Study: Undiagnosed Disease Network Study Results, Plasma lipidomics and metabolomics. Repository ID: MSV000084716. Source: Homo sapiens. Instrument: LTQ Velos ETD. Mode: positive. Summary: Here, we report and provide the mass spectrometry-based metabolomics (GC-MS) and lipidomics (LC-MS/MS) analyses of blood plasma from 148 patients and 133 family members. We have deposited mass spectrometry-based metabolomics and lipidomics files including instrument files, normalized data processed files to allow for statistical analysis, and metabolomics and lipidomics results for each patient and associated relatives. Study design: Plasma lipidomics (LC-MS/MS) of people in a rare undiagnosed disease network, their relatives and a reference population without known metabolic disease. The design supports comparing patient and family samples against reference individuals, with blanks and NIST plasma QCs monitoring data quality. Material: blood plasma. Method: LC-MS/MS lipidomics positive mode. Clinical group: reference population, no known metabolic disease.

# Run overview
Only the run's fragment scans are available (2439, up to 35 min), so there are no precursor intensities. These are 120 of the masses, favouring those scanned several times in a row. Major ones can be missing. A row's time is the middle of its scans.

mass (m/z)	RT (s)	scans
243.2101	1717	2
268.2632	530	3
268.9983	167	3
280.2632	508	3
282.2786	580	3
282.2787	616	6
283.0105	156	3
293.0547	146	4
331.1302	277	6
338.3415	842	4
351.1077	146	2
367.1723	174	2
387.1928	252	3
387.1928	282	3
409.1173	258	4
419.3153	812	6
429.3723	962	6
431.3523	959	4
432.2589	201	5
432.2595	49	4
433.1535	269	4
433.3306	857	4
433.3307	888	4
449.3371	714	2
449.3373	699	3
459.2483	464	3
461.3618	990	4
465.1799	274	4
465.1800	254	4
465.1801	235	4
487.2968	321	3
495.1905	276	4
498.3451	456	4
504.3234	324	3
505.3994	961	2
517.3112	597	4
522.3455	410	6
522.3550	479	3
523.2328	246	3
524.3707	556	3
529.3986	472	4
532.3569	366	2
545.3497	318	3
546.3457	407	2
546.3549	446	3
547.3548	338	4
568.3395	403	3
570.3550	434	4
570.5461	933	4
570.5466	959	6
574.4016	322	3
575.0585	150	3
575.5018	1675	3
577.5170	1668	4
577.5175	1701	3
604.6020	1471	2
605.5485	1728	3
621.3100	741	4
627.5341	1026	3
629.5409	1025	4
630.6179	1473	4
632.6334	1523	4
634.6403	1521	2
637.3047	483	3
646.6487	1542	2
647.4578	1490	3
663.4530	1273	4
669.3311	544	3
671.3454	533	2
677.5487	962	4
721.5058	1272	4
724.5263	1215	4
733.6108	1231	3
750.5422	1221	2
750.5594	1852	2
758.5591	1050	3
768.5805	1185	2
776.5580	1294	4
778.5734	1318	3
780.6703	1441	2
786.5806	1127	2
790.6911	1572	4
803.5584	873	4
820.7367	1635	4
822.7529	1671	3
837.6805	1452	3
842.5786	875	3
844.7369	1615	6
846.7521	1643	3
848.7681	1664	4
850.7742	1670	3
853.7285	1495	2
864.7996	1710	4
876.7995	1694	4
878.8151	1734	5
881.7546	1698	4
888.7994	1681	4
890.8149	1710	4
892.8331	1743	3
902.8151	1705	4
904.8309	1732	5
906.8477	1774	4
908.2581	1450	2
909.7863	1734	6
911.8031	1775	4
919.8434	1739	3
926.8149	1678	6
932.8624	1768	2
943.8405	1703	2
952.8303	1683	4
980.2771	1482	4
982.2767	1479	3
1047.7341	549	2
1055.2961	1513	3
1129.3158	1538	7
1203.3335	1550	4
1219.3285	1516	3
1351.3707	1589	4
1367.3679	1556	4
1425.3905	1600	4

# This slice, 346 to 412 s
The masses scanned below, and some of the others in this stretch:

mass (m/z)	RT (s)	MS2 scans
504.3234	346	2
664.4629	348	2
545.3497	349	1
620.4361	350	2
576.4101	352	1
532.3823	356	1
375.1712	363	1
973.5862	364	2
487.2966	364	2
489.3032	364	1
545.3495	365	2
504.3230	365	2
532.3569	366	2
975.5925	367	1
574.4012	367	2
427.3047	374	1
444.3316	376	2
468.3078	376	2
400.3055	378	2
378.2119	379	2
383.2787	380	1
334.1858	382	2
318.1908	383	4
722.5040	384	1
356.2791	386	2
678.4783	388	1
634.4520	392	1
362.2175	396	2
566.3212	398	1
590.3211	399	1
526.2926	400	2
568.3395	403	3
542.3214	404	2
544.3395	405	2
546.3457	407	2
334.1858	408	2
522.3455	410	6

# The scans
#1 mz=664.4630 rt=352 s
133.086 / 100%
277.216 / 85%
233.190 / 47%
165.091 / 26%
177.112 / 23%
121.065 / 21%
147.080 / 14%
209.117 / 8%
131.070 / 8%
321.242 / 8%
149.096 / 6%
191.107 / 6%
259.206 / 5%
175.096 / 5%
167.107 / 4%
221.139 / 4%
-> Likely formula C34H62O11 ([M+NH4]+, ion C34H66NO11+). Class: Benzene and substituted derivatives.
Peak formulas, by exact mass:
121.065 C8H9O+
131.070 C6H11O3+
133.086 C6H13O3+
147.080 C10H11O+
149.096 C10H13O+
165.091 C10H13O2+
167.107 C10H15O2+
175.096 C8H15O4+
177.112 C8H17O4+
191.107 C12H15O2+
209.117 C12H17O3+
221.139 C10H21O5+
233.190 C16H25O+
259.206 C18H27O+
277.216 C18H29O2+
321.242 C20H33O3+
Ranked candidates for C34H62O11 [M+NH4]+:
0.47 Oxtoxynol-10, CC(C)(C)CC(C)(C)c1ccc(OCCOCCOCCOCCOCCOCCOCCOCCOCCOCCO)cc1
0.09 CCCCCCCCc1ccc(OCCOCCOCCOCCOCCOCCOCCOCCOCCOCCO)cc1
0.03 CCCCCC(C)(C)c1ccc(OCCOCCOCCOCCOCCOCCOCCOCCOCCOCCO)cc1
0.41 none of these

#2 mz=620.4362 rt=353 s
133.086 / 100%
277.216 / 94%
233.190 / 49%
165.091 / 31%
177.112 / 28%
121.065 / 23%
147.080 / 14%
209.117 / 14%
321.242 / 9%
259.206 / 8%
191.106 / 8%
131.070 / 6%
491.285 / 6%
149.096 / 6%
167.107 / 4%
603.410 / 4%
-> Likely formula C32H58O10 ([M+NH4]+, ion C32H62NO10+). Class: Benzene and substituted derivatives.
Peak formulas, by exact mass:
121.065 C8H9O+
131.070 C6H11O3+
133.086 C6H13O3+
147.080 C10H11O+
149.096 C10H13O+
165.091 C10H13O2+
167.107 C10H15O2+
177.112 C8H17O4+
191.106 C12H15O2+
209.117 C12H17O3+
233.190 C16H25O+
259.206 C18H27O+
277.216 C18H29O2+
321.242 C20H33O3+
491.285 C24H43O10+
603.410 C32H59O10+ (NH3 lost)
Ranked candidates for C32H58O10 [M+NH4]+:
0.44 Igepal CA, CC(C)(C)CC(C)(C)c1ccc(OCCOCCOCCOCCOCCOCCOCCOCCOCCO)cc1
0.14 CCCCCCCCc1ccc(OCCOCCOCCOCCOCCOCCOCCOCCOCCO)cc1
0.42 none of these

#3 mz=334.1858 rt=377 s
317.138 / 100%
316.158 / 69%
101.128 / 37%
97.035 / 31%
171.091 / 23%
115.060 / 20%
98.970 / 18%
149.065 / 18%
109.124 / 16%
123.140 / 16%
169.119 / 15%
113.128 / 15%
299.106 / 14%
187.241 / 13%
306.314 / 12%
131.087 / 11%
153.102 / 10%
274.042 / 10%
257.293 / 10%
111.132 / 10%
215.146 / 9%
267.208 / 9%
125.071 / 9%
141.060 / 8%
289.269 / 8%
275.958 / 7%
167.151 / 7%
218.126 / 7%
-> Composition C15H28NO7+; not identified further. A better scan would help confirm this.

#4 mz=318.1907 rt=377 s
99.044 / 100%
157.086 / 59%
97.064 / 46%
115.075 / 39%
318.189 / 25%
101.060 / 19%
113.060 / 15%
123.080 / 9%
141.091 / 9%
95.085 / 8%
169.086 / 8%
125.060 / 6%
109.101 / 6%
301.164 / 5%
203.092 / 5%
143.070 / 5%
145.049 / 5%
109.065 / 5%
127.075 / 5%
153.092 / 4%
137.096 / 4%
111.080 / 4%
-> Composition C15H28NO6+; not identified further.
Peak formulas, by exact mass:
95.085 C7H11+
97.064 C6H9O+
99.044 C5H7O2+
101.060 C5H9O2+
109.065 C7H9O+
109.101 C8H13+
111.080 C7H11O+
113.060 C6H9O2+
115.075 C6H11O2+
123.080 C8H11O+
125.060 C7H9O2+
127.075 C7H11O2+
137.096 C9H13O+
141.091 C8H13O2+
143.070 C7H11O3+
145.049 C6H9O4+
153.092 C9H13O2+
157.086 C8H13O3+
169.086 C9H13O3+
203.092 C9H15O5+
301.164 C15H25O6+ (NH3 lost)
318.189 precursor

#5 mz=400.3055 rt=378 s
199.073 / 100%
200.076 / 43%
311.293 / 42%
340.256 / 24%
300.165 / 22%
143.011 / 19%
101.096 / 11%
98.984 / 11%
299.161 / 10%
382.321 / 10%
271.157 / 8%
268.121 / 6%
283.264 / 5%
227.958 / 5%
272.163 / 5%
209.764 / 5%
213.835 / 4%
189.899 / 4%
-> Tentative composition C22H42NO5+. A better scan would help confirm this.

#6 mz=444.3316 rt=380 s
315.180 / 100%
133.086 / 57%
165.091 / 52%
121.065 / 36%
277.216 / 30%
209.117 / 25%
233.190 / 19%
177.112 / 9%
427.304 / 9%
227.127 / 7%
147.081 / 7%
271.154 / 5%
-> [M+NH4]+ of C24H42O6, probably CC(C)(C)CC(C)(C)c1ccc(OCCOCCOCCOCCOCCO)cc1. Class: Benzene and substituted derivatives.
Peak formulas, by exact mass:
121.065 C8H9O+
147.081 C10H11O+
165.091 C10H13O2+
209.117 C12H17O3+
227.127 C12H19O4+
233.190 C16H25O+ from *CCOc1ccc(C(C)(C)CC(C)(C)C)cc1
271.154 C14H23O5+
315.180 C16H27O6+ from *c1ccc(OCCOCCOCCOCCOCCO)cc1
427.304 C24H43O6+ (NH3 lost)
Ranked candidates for C24H42O6 [M+NH4]+:
0.71 CC(C)(C)CC(C)(C)c1ccc(OCCOCCOCCOCCOCCO)cc1
0.04 CCCCCC(C)(C)c1ccc(OCCOCCOCCOCCOCCO)cc1
0.25 none of these

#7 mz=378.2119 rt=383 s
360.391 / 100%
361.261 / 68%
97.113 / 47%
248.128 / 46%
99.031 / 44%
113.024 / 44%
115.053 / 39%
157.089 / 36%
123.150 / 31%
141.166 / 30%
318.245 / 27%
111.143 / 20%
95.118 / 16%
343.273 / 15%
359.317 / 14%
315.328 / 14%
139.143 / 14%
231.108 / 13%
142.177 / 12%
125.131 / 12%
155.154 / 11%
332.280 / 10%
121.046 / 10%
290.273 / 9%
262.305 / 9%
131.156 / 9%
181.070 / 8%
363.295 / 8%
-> Small ions: 155.154 C9H19N2+, 115.053 C9H7+, 113.024 C5H5O3+. No confident formula. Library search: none.

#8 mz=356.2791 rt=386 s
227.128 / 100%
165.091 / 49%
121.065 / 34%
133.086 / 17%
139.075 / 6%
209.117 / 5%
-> Composition C20H38NO4+; not identified further. Class: Benzene and substituted derivatives.
Peak formulas, by exact mass:
121.065 C8H9O+
139.075 C8H11O2+
165.091 C10H13O2+
227.128 C12H19O4+

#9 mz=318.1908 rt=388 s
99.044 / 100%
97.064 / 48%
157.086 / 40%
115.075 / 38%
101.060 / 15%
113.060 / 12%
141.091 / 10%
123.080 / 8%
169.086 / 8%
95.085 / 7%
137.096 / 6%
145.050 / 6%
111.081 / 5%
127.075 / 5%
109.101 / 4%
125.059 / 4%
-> Likely formula C15H24O6 ([M+NH4]+, ion C15H28NO6+).
Peak formulas, by exact mass:
95.085 C7H11+
97.064 C6H9O+
99.044 C5H7O2+
101.060 C5H9O2+
109.101 C8H13+
111.081 C7H11O+
113.060 C6H9O2+
115.075 C6H11O2+
123.080 C8H11O+
125.059 C7H9O2+
127.075 C7H11O2+
137.096 C9H13O+
141.091 C8H13O2+
145.050 C6H9O4+
157.086 C8H13O3+
169.086 C9H13O3+
Ranked candidates for C15H24O6 [M+NH4]+:
0.11 CC=COC1C(C2COC(C)(C)O2)OC2OC(C)(C)OC21
0.89 none of these

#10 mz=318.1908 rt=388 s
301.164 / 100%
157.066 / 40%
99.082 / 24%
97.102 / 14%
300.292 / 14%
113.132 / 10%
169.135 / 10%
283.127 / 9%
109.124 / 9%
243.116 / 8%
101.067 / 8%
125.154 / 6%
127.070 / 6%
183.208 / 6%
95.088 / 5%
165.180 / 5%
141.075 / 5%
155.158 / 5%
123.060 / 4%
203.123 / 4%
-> Likely formula C15H24O6 ([M+NH4]+, ion C15H28NO6+). A better scan would help confirm this.
Peak formulas, by exact mass:
97.102 C7H13+
113.132 C8H17+
301.164 C15H25O6+ (NH3 lost)
Ranked candidates for C15H24O6 [M+NH4]+:
0.10 CC=COC1C(C2COC(C)(C)O2)OC2OC(C)(C)OC21
0.90 none of these

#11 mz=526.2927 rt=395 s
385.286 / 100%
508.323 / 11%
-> Tentative composition C30H36N7O2+. A better scan would help confirm this. Some main peaks are unassigned, so the spectrum may be mixed.

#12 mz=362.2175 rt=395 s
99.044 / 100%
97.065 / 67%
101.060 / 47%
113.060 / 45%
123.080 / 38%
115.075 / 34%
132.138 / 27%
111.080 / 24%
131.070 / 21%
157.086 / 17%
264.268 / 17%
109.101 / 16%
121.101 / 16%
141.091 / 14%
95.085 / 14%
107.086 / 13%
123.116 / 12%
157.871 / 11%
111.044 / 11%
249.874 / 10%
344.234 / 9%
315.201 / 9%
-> Composition C17H32NO7+; not identified further.
Peak formulas, by exact mass:
95.085 C7H11+
97.065 C6H9O+
99.044 C5H7O2+
101.060 C5H9O2+
107.086 C8H11+
109.101 C8H13+
111.044 C6H7O2+
111.080 C7H11O+
113.060 C6H9O2+
115.075 C6H11O2+
121.101 C9H13+
123.080 C8H11O+
123.116 C9H15+
131.070 C6H11O3+
141.091 C8H13O2+
157.086 C8H13O3+

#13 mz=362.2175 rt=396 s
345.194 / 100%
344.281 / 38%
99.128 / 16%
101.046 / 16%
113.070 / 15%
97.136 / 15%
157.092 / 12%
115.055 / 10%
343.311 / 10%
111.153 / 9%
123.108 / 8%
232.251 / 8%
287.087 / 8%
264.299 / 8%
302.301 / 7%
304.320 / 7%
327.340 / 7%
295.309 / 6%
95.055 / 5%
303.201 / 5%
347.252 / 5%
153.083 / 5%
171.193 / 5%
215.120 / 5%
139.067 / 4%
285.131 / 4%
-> Composition C17H32NO7+; not identified further. A better scan would help confirm this.

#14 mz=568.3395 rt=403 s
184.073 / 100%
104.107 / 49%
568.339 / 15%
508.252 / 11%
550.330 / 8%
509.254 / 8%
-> [M+H]+ of LPC 22:6, C30H50NO7P (rule-based lipid annotation).
Peak formulas, by exact mass:
104.107 C5H14NO+
184.073 C5H15NO4P+
550.330 C30H49NO6P+ (H2O lost)
568.339 precursor

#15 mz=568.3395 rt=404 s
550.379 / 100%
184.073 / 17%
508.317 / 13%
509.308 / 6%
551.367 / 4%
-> Composition C30H51NO7P+; not identified further. A better scan would help confirm this. Some main peaks are unassigned, so the spectrum may be mixed.

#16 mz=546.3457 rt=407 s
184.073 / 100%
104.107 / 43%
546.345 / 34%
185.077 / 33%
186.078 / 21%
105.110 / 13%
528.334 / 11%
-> Precursor loses H2O to 528.334. Small ions: 104.107 C5H14NO+. Possible markers: 104.107 (choline). No confident formula. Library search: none.

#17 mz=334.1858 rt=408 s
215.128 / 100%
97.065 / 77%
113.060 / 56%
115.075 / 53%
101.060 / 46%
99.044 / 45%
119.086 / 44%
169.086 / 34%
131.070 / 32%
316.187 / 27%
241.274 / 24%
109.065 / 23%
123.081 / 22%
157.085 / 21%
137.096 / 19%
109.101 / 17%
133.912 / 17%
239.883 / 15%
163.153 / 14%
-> Likely formula C15H24O7 ([M+NH4]+, ion C15H28NO7+). A better scan would help confirm this.
Peak formulas, by exact mass:
97.065 C6H9O+
99.044 C5H7O2+
101.060 C5H9O2+
109.065 C7H9O+
109.101 C8H13+
113.060 C6H9O2+
115.075 C6H11O2+
119.086 C9H11+
123.081 C8H11O+
131.070 C6H11O3+
137.096 C9H13O+
169.086 C9H13O3+
215.128 C11H19O4+

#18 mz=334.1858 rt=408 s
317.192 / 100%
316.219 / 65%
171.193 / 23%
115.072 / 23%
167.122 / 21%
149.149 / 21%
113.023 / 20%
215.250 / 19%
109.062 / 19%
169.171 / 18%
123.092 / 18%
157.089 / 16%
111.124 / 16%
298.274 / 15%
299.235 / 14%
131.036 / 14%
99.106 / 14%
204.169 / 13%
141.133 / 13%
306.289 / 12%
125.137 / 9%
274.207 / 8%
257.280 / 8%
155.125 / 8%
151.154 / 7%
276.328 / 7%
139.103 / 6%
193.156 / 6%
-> Tentative composition C15H28NO7+. A better scan would help confirm this.

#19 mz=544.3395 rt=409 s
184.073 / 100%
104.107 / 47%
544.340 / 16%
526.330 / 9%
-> Fragments are those of a lysophosphatidylcholine. Mass fits LPC 20:4, C28H50NO7P, as [M+H]+. Double-bond position and branching are not determined.
Peak formulas, by exact mass:
104.107 C5H14NO+
184.073 C5H15NO4P+
526.330 C28H49NO6P+ (H2O lost)
544.340 precursor

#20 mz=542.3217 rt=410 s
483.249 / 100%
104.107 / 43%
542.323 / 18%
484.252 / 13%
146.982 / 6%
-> Likely formula C26H50NO7P ([M+Na]+, ion C26H50NNaO7P+). Class: Glycerophospholipids.
Peak formulas, by exact mass:
104.107 C5H14NO+
146.982 C2H5NaO4P+
483.249 C23H41NaO7P+ (C3H9N lost)
542.323 precursor

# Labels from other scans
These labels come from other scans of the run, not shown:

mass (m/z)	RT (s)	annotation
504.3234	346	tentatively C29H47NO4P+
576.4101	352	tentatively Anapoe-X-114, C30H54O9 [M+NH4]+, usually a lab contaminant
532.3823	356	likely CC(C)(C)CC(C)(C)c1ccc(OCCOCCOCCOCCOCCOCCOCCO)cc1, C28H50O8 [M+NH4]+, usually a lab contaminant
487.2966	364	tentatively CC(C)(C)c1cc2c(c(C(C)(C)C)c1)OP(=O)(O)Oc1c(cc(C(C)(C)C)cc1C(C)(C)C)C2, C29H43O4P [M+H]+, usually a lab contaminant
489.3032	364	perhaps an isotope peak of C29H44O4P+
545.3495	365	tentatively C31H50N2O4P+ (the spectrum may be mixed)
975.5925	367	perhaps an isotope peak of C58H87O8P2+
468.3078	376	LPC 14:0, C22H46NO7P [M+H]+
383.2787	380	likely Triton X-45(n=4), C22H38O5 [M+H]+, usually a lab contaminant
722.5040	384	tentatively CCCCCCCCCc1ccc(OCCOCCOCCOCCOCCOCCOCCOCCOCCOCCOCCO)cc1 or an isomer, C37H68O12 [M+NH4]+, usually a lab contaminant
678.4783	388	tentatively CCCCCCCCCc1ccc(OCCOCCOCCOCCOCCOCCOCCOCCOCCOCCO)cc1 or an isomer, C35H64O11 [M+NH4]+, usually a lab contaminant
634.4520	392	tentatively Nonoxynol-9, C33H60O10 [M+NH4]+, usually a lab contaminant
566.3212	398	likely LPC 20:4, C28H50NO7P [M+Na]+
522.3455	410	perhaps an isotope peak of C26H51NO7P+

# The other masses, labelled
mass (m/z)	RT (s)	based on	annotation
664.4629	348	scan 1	probably C34H62O11 [M+NH4]+, in a PEG-type series, so probably a contaminant
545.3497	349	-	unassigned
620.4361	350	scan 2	probably C32H58O10 [M+NH4]+, in a PEG-type series, so probably a contaminant
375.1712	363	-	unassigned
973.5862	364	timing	probably [2M+H]+ of the molecule that gives 487.2966 (C29H43O4P), usually a lab contaminant
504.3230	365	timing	probably [M+NH4]+ of the molecule that gives 487.2966 (C29H43O4P), usually a lab contaminant
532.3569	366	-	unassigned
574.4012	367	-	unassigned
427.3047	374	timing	probably [M+H]+ of the molecule that gives 444.3316 (likely CC(C)(C)CC(C)(C)c1ccc(OCCOCCOCCOCCOCCO)cc1), usually a lab contaminant
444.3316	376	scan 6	likely CC(C)(C)CC(C)(C)c1ccc(OCCOCCOCCOCCOCCO)cc1, C24H42O6 [M+NH4]+, usually a lab contaminant
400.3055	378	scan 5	tentatively C22H42NO5+
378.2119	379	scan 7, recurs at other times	unassigned (perhaps background, or a peak's tail)
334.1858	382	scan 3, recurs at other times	probably C15H28NO7+ (perhaps background, or a peak's tail)
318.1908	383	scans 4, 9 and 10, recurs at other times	probably C15H24O6 [M+NH4]+ (perhaps background, or a peak's tail)
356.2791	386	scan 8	C20H38NO4+
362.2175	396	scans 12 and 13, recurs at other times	C17H32NO7+ (perhaps background, or a peak's tail)
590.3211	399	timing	probably [M+Na]+ of the molecule that gives 568.3395 (LPC 22:6)
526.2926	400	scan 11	tentatively C30H36N7O2+ (the spectrum may be mixed)
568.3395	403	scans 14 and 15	LPC 22:6, C30H50NO7P [M+H]+
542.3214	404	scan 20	probably C26H50NO7P [M+Na]+
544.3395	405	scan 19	LPC 20:4, C28H50NO7P [M+H]+
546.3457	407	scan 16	unassigned
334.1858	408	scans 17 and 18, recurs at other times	probably C15H24O7 [M+NH4]+ (perhaps background, or a peak's tail)

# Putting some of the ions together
- At 364 s, 3 masses probably come from one molecule, tentatively CC(C)(C)c1cc2c(c(C(C)(C)C)c1)OP(=O)(O)Oc1c(cc(C(C)(C)C)cc1C(C)(C)C)C2 (C29H43O4P), usually a lab contaminant: 487.2966 [M+H]+, 504.3230 [M+NH4]+ and 973.5862 [2M+H]+.
- At 376 s, 2 masses probably come from one molecule, likely CC(C)(C)CC(C)(C)c1ccc(OCCOCCOCCOCCOCCO)cc1 (C24H42O6), usually a lab contaminant: 444.3316 [M+NH4]+ and 427.3047 [M+H]+.
- At 403 s, 2 masses probably come from one molecule, LPC 22:6 (C30H50NO7P): 568.3395 [M+H]+ and 590.3211 [M+Na]+.